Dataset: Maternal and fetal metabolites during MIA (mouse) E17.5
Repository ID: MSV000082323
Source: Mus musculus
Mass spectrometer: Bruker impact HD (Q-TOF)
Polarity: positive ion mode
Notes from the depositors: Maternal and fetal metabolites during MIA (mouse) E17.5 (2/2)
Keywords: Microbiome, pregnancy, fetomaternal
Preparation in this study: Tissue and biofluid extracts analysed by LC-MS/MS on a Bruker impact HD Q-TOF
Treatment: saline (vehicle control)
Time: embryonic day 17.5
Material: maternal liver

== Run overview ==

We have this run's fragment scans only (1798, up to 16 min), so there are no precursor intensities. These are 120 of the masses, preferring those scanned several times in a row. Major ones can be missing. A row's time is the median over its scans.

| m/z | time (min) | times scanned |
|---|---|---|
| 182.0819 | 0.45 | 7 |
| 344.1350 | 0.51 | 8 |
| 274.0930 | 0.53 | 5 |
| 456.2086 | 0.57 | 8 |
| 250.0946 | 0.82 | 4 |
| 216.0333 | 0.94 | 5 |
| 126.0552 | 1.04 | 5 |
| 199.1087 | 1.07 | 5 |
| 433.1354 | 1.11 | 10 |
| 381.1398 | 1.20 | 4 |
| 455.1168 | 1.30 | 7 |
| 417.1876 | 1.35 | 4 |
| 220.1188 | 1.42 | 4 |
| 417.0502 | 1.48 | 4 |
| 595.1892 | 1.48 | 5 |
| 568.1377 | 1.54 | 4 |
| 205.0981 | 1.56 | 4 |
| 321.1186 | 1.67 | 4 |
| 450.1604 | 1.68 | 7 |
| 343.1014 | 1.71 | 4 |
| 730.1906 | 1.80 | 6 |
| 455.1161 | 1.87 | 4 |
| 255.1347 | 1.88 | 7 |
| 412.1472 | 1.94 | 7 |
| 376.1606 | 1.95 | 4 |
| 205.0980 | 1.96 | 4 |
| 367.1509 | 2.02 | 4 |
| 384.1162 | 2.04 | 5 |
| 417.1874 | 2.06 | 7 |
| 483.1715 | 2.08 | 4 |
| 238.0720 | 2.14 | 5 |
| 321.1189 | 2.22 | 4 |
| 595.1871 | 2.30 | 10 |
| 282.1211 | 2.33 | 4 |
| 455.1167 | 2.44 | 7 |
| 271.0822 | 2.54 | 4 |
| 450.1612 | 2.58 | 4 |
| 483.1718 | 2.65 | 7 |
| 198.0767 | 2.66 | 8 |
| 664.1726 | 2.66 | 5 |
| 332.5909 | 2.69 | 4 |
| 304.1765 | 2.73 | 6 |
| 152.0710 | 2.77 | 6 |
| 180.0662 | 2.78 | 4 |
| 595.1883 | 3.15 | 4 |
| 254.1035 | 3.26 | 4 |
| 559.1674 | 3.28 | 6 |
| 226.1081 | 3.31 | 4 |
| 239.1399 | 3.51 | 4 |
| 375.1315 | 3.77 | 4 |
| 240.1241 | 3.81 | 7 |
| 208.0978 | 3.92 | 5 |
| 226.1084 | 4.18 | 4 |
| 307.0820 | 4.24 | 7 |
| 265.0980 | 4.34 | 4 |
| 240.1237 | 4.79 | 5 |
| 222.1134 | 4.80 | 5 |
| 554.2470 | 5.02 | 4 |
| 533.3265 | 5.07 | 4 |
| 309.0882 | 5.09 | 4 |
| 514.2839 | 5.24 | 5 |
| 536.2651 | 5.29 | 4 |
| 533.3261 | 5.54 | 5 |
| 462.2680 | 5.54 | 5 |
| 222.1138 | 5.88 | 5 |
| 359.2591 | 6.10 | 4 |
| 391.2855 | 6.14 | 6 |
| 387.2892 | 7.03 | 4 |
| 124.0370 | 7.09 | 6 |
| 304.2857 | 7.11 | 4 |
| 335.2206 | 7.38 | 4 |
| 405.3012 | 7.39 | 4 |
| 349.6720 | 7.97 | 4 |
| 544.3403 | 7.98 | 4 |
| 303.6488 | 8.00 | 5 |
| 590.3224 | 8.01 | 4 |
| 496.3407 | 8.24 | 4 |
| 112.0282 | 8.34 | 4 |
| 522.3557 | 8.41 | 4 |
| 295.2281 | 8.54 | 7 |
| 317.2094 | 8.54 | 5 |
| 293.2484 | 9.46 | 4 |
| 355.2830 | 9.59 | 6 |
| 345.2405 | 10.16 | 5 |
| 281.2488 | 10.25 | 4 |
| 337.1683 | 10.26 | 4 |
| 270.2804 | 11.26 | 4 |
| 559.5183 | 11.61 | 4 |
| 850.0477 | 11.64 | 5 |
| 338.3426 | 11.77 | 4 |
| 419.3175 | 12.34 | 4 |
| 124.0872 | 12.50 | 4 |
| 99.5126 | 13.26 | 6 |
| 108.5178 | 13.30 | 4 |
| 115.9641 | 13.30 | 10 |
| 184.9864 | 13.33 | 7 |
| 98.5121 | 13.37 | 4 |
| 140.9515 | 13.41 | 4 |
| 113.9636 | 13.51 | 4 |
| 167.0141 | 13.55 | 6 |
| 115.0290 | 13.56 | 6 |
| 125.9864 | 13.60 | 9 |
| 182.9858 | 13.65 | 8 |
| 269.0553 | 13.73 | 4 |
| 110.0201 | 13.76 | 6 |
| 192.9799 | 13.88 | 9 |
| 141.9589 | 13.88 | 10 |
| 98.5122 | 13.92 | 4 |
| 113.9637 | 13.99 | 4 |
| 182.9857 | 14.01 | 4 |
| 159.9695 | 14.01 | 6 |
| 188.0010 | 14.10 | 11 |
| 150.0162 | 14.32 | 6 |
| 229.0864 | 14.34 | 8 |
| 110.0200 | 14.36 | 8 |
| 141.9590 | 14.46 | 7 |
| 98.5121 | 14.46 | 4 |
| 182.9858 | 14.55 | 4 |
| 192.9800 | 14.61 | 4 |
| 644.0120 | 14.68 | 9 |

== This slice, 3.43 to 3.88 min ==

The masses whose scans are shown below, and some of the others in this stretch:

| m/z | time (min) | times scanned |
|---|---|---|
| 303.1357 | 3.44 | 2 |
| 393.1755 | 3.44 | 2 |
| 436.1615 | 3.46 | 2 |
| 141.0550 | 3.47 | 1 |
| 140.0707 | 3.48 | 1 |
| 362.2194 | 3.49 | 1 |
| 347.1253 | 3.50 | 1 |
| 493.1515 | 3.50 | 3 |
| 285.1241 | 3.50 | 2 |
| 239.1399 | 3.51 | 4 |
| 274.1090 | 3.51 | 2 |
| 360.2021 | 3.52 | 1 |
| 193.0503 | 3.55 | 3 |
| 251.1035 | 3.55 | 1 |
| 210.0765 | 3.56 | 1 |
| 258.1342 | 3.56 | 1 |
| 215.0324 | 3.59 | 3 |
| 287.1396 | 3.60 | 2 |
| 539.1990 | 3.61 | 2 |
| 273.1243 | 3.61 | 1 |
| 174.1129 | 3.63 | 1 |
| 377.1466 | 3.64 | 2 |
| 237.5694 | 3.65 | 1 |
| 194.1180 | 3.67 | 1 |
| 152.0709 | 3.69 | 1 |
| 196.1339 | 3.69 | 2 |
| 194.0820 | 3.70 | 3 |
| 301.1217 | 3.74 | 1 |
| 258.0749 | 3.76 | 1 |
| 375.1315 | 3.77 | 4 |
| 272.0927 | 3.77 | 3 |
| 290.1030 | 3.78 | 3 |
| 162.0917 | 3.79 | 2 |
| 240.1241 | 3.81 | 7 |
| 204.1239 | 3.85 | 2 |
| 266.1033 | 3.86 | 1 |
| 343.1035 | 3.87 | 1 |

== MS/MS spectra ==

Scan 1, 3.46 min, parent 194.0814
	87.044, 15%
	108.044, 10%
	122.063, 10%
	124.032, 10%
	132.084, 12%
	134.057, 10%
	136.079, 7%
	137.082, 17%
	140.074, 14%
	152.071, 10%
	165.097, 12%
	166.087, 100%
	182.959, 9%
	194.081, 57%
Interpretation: Composition C10H12NO3+; not identified further.
Assigned peaks:
194.081 = precursor
166.087 = C9H12NO2+ loss of CO
152.071 = C8H10NO2+ loss of C2H2O
108.044 = C6H6NO+ loss of C4H6O2
87.044 = C4H7O2+

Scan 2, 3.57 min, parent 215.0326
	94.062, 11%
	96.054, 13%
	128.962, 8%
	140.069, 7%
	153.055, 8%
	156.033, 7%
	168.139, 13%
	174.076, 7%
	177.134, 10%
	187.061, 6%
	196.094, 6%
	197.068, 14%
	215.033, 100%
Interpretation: Tentative composition C10H8NaO4+. Another ion of the same compound would help confirm this.

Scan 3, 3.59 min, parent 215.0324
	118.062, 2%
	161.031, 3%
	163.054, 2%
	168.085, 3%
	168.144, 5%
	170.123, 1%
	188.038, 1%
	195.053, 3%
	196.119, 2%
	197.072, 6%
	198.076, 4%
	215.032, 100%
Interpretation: Tentative composition C10H8NaO4+. Another ion of the same compound would help confirm this.

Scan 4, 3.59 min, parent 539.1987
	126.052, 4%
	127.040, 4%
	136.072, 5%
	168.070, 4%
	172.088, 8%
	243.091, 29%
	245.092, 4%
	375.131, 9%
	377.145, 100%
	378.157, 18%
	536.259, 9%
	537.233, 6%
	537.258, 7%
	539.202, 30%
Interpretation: Tentative composition C23H31N4O11+.
Assigned peaks:
539.202 = precursor
378.157 = C19H24NO7+
245.092 = C13H13N2O3+
243.091 = C14H13NO3+•
172.088 = C10H10N3+
136.072 = C3H10N3O3+
127.040 = C6H7O3+
Possible structures for C23H30N4O11 [M+H]+ (probability):
Cc1cc2nc3c(=O)[nH]c(=O)nc-3n(CC(O)C(O)C(O)COC3OC(CO)C(O)C(O)C3O)c2cc1C 20%
Cc1cc2nc3c(=O)[nH]c(=O)nc-3n(CCC(O)C(O)C(O)OC3OC(CO)C(O)C(O)C3O)c2cc1C 7%
not listed 73%

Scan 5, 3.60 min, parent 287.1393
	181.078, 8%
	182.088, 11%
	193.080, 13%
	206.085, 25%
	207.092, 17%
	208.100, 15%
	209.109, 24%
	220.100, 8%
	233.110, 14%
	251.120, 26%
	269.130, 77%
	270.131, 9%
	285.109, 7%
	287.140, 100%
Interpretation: Likely formula C16H18N2O3 ([M+H]+, ion C16H19N2O3+). Class: Harmala alkaloids.
Assigned peaks:
287.140 = precursor
269.130 = C16H17N2O2+ loss of H2O
251.120 = C16H15N2O+ loss of 2 H2O
220.100 = C15H12N2+•
208.100 = C14H12N2+•
207.092 = C14H11N2+
206.085 = C14H10N2+•
Possible structures for C16H18N2O3 [M+H]+ (probability):
5-(9H-pyrido[3,4-b]indol-1-yl)pentane-1,2,5-triol, OCC(O)CCC(O)c1nccc2c1[nH]c1ccccc12 (in silico) 7%
CC(C(O)CO)C(O)c1nccc2c1[nH]c1ccccc12 (in silico) 5%
OCC(O)C(O)CCc1nccc2c1[nH]c1ccccc12 (in silico) 3%
not listed 85%

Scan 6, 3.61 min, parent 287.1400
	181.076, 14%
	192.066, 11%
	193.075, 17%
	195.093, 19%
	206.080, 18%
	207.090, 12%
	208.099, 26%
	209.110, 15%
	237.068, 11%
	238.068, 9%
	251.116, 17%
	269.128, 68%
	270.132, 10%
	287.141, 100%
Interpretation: Likely formula C16H18N2O3 ([M+H]+, ion C16H19N2O3+).
Assigned peaks:
287.141 = precursor
269.128 = C16H17N2O2+ loss of H2O
208.099 = C14H12N2+•
207.090 = C11H13NO3+•
195.093 = C13H11N2+ loss of C3H8O3
192.066 = C10H10NO3+ loss of C6H9N
181.076 = C12H9N2+
Possible structures for C16H18N2O3 [M+H]+ (probability):
Pilosine, Cn1cncc1CC1COC(=O)C1C(O)c1ccccc1 17%
CC(O)C(O)CC(O)c1nccc2c1[nH]c1ccccc12 8%
not listed 75%

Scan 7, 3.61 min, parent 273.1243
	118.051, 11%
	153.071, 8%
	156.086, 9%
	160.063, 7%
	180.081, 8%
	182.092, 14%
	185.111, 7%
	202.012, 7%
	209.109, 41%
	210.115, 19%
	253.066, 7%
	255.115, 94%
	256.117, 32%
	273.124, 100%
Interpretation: Tentative composition C15H17N2O3+.

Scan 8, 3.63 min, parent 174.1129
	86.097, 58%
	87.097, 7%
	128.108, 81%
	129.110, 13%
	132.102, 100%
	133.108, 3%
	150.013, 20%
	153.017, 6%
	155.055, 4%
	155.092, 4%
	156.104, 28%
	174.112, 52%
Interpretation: Likely formula C8H15NO3 ([M+H]+, ion C8H16NO3+). Class: Carboxylic acids and derivatives. A better scan would help confirm this.
Assigned peaks:
174.112 = precursor
132.102 = C6H14NO2+ loss of C2H2O
128.108 = C7H14NO+ loss of CH2O2
86.097 = C5H12N+ loss of C3H4O3
Possible structures for C8H15NO3 [M+H]+ (probability):
N-acetyl-l-leucine, CC(=O)NC(CC(C)C)C(=O)O 16%
N-Acetyl-allo-isoleucine, CCC(C)C(NC(C)=O)C(=O)O 11%
N-acetyl-d-norleucine, CCCCC(NC(C)=O)C(=O)O 6%
not listed 67%

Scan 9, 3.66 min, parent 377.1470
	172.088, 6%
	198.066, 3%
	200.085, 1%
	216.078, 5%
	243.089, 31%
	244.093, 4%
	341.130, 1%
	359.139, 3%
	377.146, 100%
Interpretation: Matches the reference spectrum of Riboflavin. Formula C17H20N4O6, ion [M+H]+, structure Cc1cc2nc3c(=O)[nH]c(=O)nc-3n(CC(O)C(O)C(O)CO)c2cc1C. Compound class: Organoheterocyclic compounds / Pteridines and derivatives.
Assigned peaks:
377.146 = precursor
243.089 = C12H11N4O2+ from *n1c2nc(=O)[nH]c(=O)c-2nc2cc(C)c(C)cc21
198.066 = C11H8N3O+

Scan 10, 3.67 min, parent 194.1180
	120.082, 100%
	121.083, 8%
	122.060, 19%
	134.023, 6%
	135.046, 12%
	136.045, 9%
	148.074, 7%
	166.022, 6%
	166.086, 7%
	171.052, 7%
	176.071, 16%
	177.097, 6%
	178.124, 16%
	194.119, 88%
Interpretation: Likely formula C11H15NO2 ([M+H]+, ion C11H16NO2+).

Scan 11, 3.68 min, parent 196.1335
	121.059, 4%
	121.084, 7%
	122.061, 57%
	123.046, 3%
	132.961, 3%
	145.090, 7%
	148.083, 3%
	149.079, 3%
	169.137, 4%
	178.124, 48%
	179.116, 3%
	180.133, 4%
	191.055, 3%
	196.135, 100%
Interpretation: Tentative composition C11H18NO2+.

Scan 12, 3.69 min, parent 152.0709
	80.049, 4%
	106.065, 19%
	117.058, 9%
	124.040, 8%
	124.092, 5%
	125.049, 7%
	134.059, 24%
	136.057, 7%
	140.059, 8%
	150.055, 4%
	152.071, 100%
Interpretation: Likely formula C8H9NO2 ([M+H]+, ion C8H10NO2+).

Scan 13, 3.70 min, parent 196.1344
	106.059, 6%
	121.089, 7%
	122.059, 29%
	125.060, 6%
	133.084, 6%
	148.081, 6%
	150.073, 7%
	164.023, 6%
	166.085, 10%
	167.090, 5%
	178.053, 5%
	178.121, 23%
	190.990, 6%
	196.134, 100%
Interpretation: Tentative composition C11H18NO2+.

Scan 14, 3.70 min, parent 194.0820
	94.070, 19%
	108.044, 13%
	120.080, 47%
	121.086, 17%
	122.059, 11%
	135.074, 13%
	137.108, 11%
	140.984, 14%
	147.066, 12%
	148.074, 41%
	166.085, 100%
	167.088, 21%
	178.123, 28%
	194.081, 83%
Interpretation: Tentative composition C10H12NO3+.

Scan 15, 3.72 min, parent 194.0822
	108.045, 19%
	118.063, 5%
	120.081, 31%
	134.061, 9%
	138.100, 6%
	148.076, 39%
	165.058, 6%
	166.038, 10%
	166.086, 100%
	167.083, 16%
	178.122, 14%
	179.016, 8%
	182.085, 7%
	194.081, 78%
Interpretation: Composition C10H12NO3+; not identified further.
Assigned peaks:
194.081 = precursor
166.086 = C9H12NO2+ loss of CO
148.076 = C9H10NO+ loss of CH2O2
134.061 = C8H8NO+ loss of C2H4O2
120.081 = C8H10N+ loss of C2H2O3
108.045 = C6H6NO+ loss of C4H6O2

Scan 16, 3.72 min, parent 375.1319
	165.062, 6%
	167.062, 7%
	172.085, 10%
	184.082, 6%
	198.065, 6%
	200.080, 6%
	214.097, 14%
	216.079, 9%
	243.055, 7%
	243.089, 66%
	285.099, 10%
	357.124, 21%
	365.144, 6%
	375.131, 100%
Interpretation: Tentative composition C17H19N4O6+. Class: Pteridines and derivatives.
Assigned peaks:
375.131 = precursor
285.099 = C14H13N4O3+ loss of C3H6O3
243.089 = C12H11N4O2+
216.079 = C13H12O3+•
214.097 = C12H12N3O+
Possible structures for C17H18N4O6 [M+H]+ (probability):
Vitamin B2 aldehyde, Cc1cc2nc3c(=O)[nH]c(=O)nc-3n(CC(O)C(O)C(O)C=O)c2cc1C 20%
1-(a-ribofuranosyl)-lumichrome, Cc1cc2nc3c(=O)[nH]c(=O)n(C4OC(CO)C(O)C4O)c3nc2cc1C 7%
Cc1cc2nc3c(=O)[nH]c(=O)nc-3n(CC3OC(O)C(O)C3O)c2cc1C 4%
Cc1cc2nc3c(=O)n(C4OC(CO)C(O)C4O)c(=O)nc-3[nH]c2cc1C (in silico) 3%
not listed 66%

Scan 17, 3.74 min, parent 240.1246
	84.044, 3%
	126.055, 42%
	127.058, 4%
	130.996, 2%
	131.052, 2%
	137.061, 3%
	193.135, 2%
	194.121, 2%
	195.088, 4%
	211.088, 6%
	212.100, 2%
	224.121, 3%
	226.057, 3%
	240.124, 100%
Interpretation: Fragments with one fitting formula: 137.061 C8H9O2+. Ranked ion formulas (unconfirmed): C12H18NO4+, score 0.28.

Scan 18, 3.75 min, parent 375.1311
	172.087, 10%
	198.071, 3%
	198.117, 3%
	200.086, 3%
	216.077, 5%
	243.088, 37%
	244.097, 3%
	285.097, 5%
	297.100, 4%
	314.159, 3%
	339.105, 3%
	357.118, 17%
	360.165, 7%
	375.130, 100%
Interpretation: Likely formula C17H18N4O6 ([M+H]+, ion C17H19N4O6+). Class: Pteridines and derivatives.
Assigned peaks:
375.130 = precursor
297.100 = C15H13N4O3+ loss of C2H6O3
285.097 = C14H13N4O3+ loss of C3H6O3
244.097 = C14H14NO3+
243.088 = C12H11N4O2+
216.077 = C11H10N3O2+
172.087 = C10H10N3+
Possible structures for C17H18N4O6 [M+H]+ (probability):
Cc1cc2nc3c(=O)[nH]c(=O)nc-3n(CC3OC(O)C(O)C3O)c2cc1C 12%
Vitamin B2 aldehyde, Cc1cc2nc3c(=O)[nH]c(=O)nc-3n(CC(O)C(O)C(O)C=O)c2cc1C 11%
1-(a-ribofuranosyl)-lumichrome, Cc1cc2nc3c(=O)[nH]c(=O)n(C4OC(CO)C(O)C4O)c3nc2cc1C 11%
Cc1cc2nc3c(=O)n(C4OC(CO)C(O)C4O)c(=O)nc-3[nH]c2cc1C (in silico) 4%
not listed 62%

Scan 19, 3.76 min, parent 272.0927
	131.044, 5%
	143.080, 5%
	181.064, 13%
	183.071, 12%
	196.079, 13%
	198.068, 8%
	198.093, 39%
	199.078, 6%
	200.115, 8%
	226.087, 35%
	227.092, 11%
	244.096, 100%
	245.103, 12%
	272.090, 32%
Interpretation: Composition C15H14NO4+; not identified further.
Assigned peaks:
272.090 = precursor
244.096 = C14H14NO3+ loss of CO
226.087 = C14H12NO2+ loss of CH2O2
181.064 = C13H9O+ loss of C2H5NO3

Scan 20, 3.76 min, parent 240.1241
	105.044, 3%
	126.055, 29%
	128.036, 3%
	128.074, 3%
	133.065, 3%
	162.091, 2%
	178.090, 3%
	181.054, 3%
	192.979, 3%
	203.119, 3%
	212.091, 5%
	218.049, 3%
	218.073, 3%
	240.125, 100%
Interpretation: Fragments with one fitting formula: 105.044 C6H5N2+. Ranked ion formulas (unconfirmed): C12H18NO4+, score 0.18.

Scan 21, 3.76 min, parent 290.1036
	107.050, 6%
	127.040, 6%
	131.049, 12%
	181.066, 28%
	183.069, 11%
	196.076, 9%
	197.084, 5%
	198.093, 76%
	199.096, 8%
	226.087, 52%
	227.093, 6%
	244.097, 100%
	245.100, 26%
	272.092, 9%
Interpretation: Likely formula C15H15NO5 ([M+H]+, ion C15H16NO5+).
Assigned peaks:
272.092 = C15H14NO4+ loss of H2O
244.097 = C14H14NO3+ loss of CH2O2
226.087 = C14H12NO2+ loss of CH2O2 + H2O
196.076 = C13H10NO+ loss of C2H6O4
183.069 = C12H9NO+•
181.066 = C13H9O+
131.049 = C9H7O+
127.040 = C6H7O3+
107.050 = C7H7O+

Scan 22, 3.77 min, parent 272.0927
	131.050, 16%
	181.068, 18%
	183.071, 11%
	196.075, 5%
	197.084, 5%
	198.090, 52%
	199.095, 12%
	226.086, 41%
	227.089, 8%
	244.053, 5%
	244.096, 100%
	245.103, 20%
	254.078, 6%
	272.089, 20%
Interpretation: Appears at about the same time as scan 21, and together they fit one molecule, C15H15NO5, as [M+H]+ there and [M+H-H2O]+ here. That would make the ion C15H14NO4+.
Assigned peaks:
272.089 = precursor
244.096 = C14H14NO3+ loss of CO
226.086 = C14H12NO2+ loss of CH2O2
131.050 = C9H7O+

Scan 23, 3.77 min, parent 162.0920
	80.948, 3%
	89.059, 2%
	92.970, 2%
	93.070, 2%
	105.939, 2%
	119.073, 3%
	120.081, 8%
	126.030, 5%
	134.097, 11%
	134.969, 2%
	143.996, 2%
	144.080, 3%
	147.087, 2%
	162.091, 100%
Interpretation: Likely formula C10H11NO ([M+H]+, ion C10H12NO+).
Assigned peaks:
162.091 = precursor
134.097 = C9H12N+ loss of CO
120.081 = C8H10N+ loss of C2H2O
119.073 = C8H9N+•
93.070 = C7H9+ loss of C3H3NO
Possible structures for C10H11NO [M+H]+ (probability):
1-methyl-2,4-dihydroquinolizin-3-one, CC1=C2C=CC=CN2CC(=O)C1 24%
C=C(C)c1ccnc(C(C)=O)c1 13%
1-(6,7-dihydro-5H-cyclopenta[c]pyridin-4-yl)ethanone, CC(=O)c1cncc2c1CCC2 7%
C=C(C)c1cc(C(C)=O)ccn1 6%
not listed 50%

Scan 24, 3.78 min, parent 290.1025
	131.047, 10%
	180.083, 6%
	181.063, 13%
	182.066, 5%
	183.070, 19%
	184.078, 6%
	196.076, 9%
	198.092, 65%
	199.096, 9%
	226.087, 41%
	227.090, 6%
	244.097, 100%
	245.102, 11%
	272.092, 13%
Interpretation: Likely formula C15H15NO5 ([M+H]+, ion C15H16NO5+).
Assigned peaks:
272.092 = C15H14NO4+ loss of H2O
244.097 = C14H14NO3+ loss of CH2O2
226.087 = C14H12NO2+ loss of CH2O2 + H2O
198.092 = C13H12NO+ loss of C2H4O4
196.076 = C13H10NO+ loss of C2H6O4

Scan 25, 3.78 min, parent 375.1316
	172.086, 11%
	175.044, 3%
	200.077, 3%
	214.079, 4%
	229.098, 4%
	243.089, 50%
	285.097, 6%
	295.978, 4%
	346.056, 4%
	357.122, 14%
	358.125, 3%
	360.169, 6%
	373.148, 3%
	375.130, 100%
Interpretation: Likely formula C17H18N4O6 ([M+H]+, ion C17H19N4O6+). Class: Pteridines and derivatives.
Assigned peaks:
375.130 = precursor
357.122 = C17H17N4O5+ loss of H2O
285.097 = C14H13N4O3+ loss of C3H6O3
229.098 = C13H13N2O2+
172.086 = C10H10N3+
Possible structures for C17H18N4O6 [M+H]+ (probability):
1-(a-ribofuranosyl)-lumichrome, Cc1cc2nc3c(=O)[nH]c(=O)n(C4OC(CO)C(O)C4O)c3nc2cc1C 21%
Vitamin B2 aldehyde, Cc1cc2nc3c(=O)[nH]c(=O)nc-3n(CC(O)C(O)C(O)C=O)c2cc1C 11%
Cc1cc2nc3c(=O)[nH]c(=O)nc-3n(CC3OC(O)C(O)C3O)c2cc1C 6%
Cc1cc2nc3c(=O)n(C4OC(CO)C(O)C4O)c(=O)nc-3[nH]c2cc1C (in silico) 3%
not listed 59%

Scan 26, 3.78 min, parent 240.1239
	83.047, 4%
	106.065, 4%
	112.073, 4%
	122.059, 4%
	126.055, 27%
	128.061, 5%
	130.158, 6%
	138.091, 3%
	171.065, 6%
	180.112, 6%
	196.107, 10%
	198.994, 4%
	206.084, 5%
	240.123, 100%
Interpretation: Tentative composition C12H18NO4+. Another ion of the same compound would help confirm this.

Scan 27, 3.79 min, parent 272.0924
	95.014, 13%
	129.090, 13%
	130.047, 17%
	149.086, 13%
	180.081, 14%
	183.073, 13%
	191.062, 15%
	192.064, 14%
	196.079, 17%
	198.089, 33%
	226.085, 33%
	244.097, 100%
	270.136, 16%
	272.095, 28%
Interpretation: Appears at about the same time as scan 21, and together they fit one molecule, C15H15NO5, as [M+H]+ there and [M+H-H2O]+ here. The ion is then C15H14NO4+.

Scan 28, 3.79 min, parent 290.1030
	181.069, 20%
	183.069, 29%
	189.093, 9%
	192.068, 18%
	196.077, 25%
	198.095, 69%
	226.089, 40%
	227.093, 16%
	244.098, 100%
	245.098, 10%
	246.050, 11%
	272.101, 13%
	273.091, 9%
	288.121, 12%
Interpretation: Tentative composition C15H16NO5+.

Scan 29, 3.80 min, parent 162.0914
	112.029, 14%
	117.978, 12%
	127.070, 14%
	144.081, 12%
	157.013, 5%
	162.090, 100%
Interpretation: Likely formula C10H11NO ([M+H]+, ion C10H12NO+).

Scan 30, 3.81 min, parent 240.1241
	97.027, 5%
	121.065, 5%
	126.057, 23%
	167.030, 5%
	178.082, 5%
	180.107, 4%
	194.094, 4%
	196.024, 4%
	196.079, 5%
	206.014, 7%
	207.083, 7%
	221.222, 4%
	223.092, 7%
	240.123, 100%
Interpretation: Tentative composition C12H18NO4+. Another ion of the same compound would help confirm this.

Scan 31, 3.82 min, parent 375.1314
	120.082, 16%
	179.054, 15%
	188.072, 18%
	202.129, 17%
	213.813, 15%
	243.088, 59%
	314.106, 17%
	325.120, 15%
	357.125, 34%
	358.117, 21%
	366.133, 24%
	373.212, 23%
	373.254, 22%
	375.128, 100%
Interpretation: Mass differences fit C5H8O4 to 243.088. Fragments with one fitting formula: 120.082 C8H10N+. Commonly read as 120.082 (phenylalanine immonium), though other structures fit.

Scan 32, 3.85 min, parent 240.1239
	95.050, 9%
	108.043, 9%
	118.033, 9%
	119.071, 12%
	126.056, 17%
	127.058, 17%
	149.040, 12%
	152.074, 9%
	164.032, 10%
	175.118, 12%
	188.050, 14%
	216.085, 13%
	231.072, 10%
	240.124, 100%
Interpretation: Tentative composition C12H18NO4+. Another ion of the same compound would help confirm this.

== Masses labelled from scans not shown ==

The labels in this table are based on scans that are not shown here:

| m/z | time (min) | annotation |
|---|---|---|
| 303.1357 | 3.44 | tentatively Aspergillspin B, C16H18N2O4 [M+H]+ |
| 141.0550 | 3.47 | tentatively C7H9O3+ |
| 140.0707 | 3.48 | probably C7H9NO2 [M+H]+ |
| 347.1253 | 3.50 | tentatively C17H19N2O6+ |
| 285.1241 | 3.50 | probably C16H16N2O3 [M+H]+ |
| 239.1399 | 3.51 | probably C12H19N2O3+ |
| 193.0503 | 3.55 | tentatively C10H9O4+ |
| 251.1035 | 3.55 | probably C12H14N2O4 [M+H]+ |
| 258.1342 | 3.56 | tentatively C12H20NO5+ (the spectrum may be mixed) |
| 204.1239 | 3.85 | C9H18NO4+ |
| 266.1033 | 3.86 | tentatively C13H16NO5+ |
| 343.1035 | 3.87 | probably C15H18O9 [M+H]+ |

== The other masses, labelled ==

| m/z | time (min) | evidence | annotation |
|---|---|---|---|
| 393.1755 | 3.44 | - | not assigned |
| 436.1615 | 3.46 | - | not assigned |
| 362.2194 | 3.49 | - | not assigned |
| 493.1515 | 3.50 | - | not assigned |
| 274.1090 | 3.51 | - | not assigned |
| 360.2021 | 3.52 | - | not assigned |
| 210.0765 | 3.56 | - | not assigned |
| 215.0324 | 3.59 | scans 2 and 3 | tentatively C10H8NaO4+ |
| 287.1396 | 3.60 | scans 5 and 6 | probably C16H18N2O3 [M+H]+ |
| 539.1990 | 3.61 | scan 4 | tentatively C23H31N4O11+ |
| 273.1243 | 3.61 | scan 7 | tentatively C15H17N2O3+ |
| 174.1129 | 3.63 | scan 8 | probably C8H15NO3 [M+H]+ |
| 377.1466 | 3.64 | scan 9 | putatively Riboflavin, C17H20N4O6 [M+H]+ |
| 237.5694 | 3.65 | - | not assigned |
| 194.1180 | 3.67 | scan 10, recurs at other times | probably C11H15NO2 [M+H]+ (perhaps background, or a peak's tail) |
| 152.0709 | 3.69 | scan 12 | probably C8H9NO2 [M+H]+ |
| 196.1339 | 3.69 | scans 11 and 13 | tentatively C11H18NO2+ |
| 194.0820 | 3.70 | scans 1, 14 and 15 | C10H12NO3+ |
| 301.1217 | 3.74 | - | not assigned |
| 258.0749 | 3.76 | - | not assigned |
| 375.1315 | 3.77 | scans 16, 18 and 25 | probably C17H18N4O6 [M+H]+ |
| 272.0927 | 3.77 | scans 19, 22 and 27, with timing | probably [M+H-H2O]+ of the molecule that gives 290.1030 (C15H15NO5) |
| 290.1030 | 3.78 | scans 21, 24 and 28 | probably C15H15NO5 [M+H]+ |
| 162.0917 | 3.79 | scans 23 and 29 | probably C10H11NO [M+H]+ |
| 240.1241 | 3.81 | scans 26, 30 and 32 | tentatively C12H18NO4+ |

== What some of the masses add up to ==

- At 3.78 min, 2 masses probably come from one molecule, C15H15NO5: 290.1030 [M+H]+ and 272.0927 [M+H-H2O]+.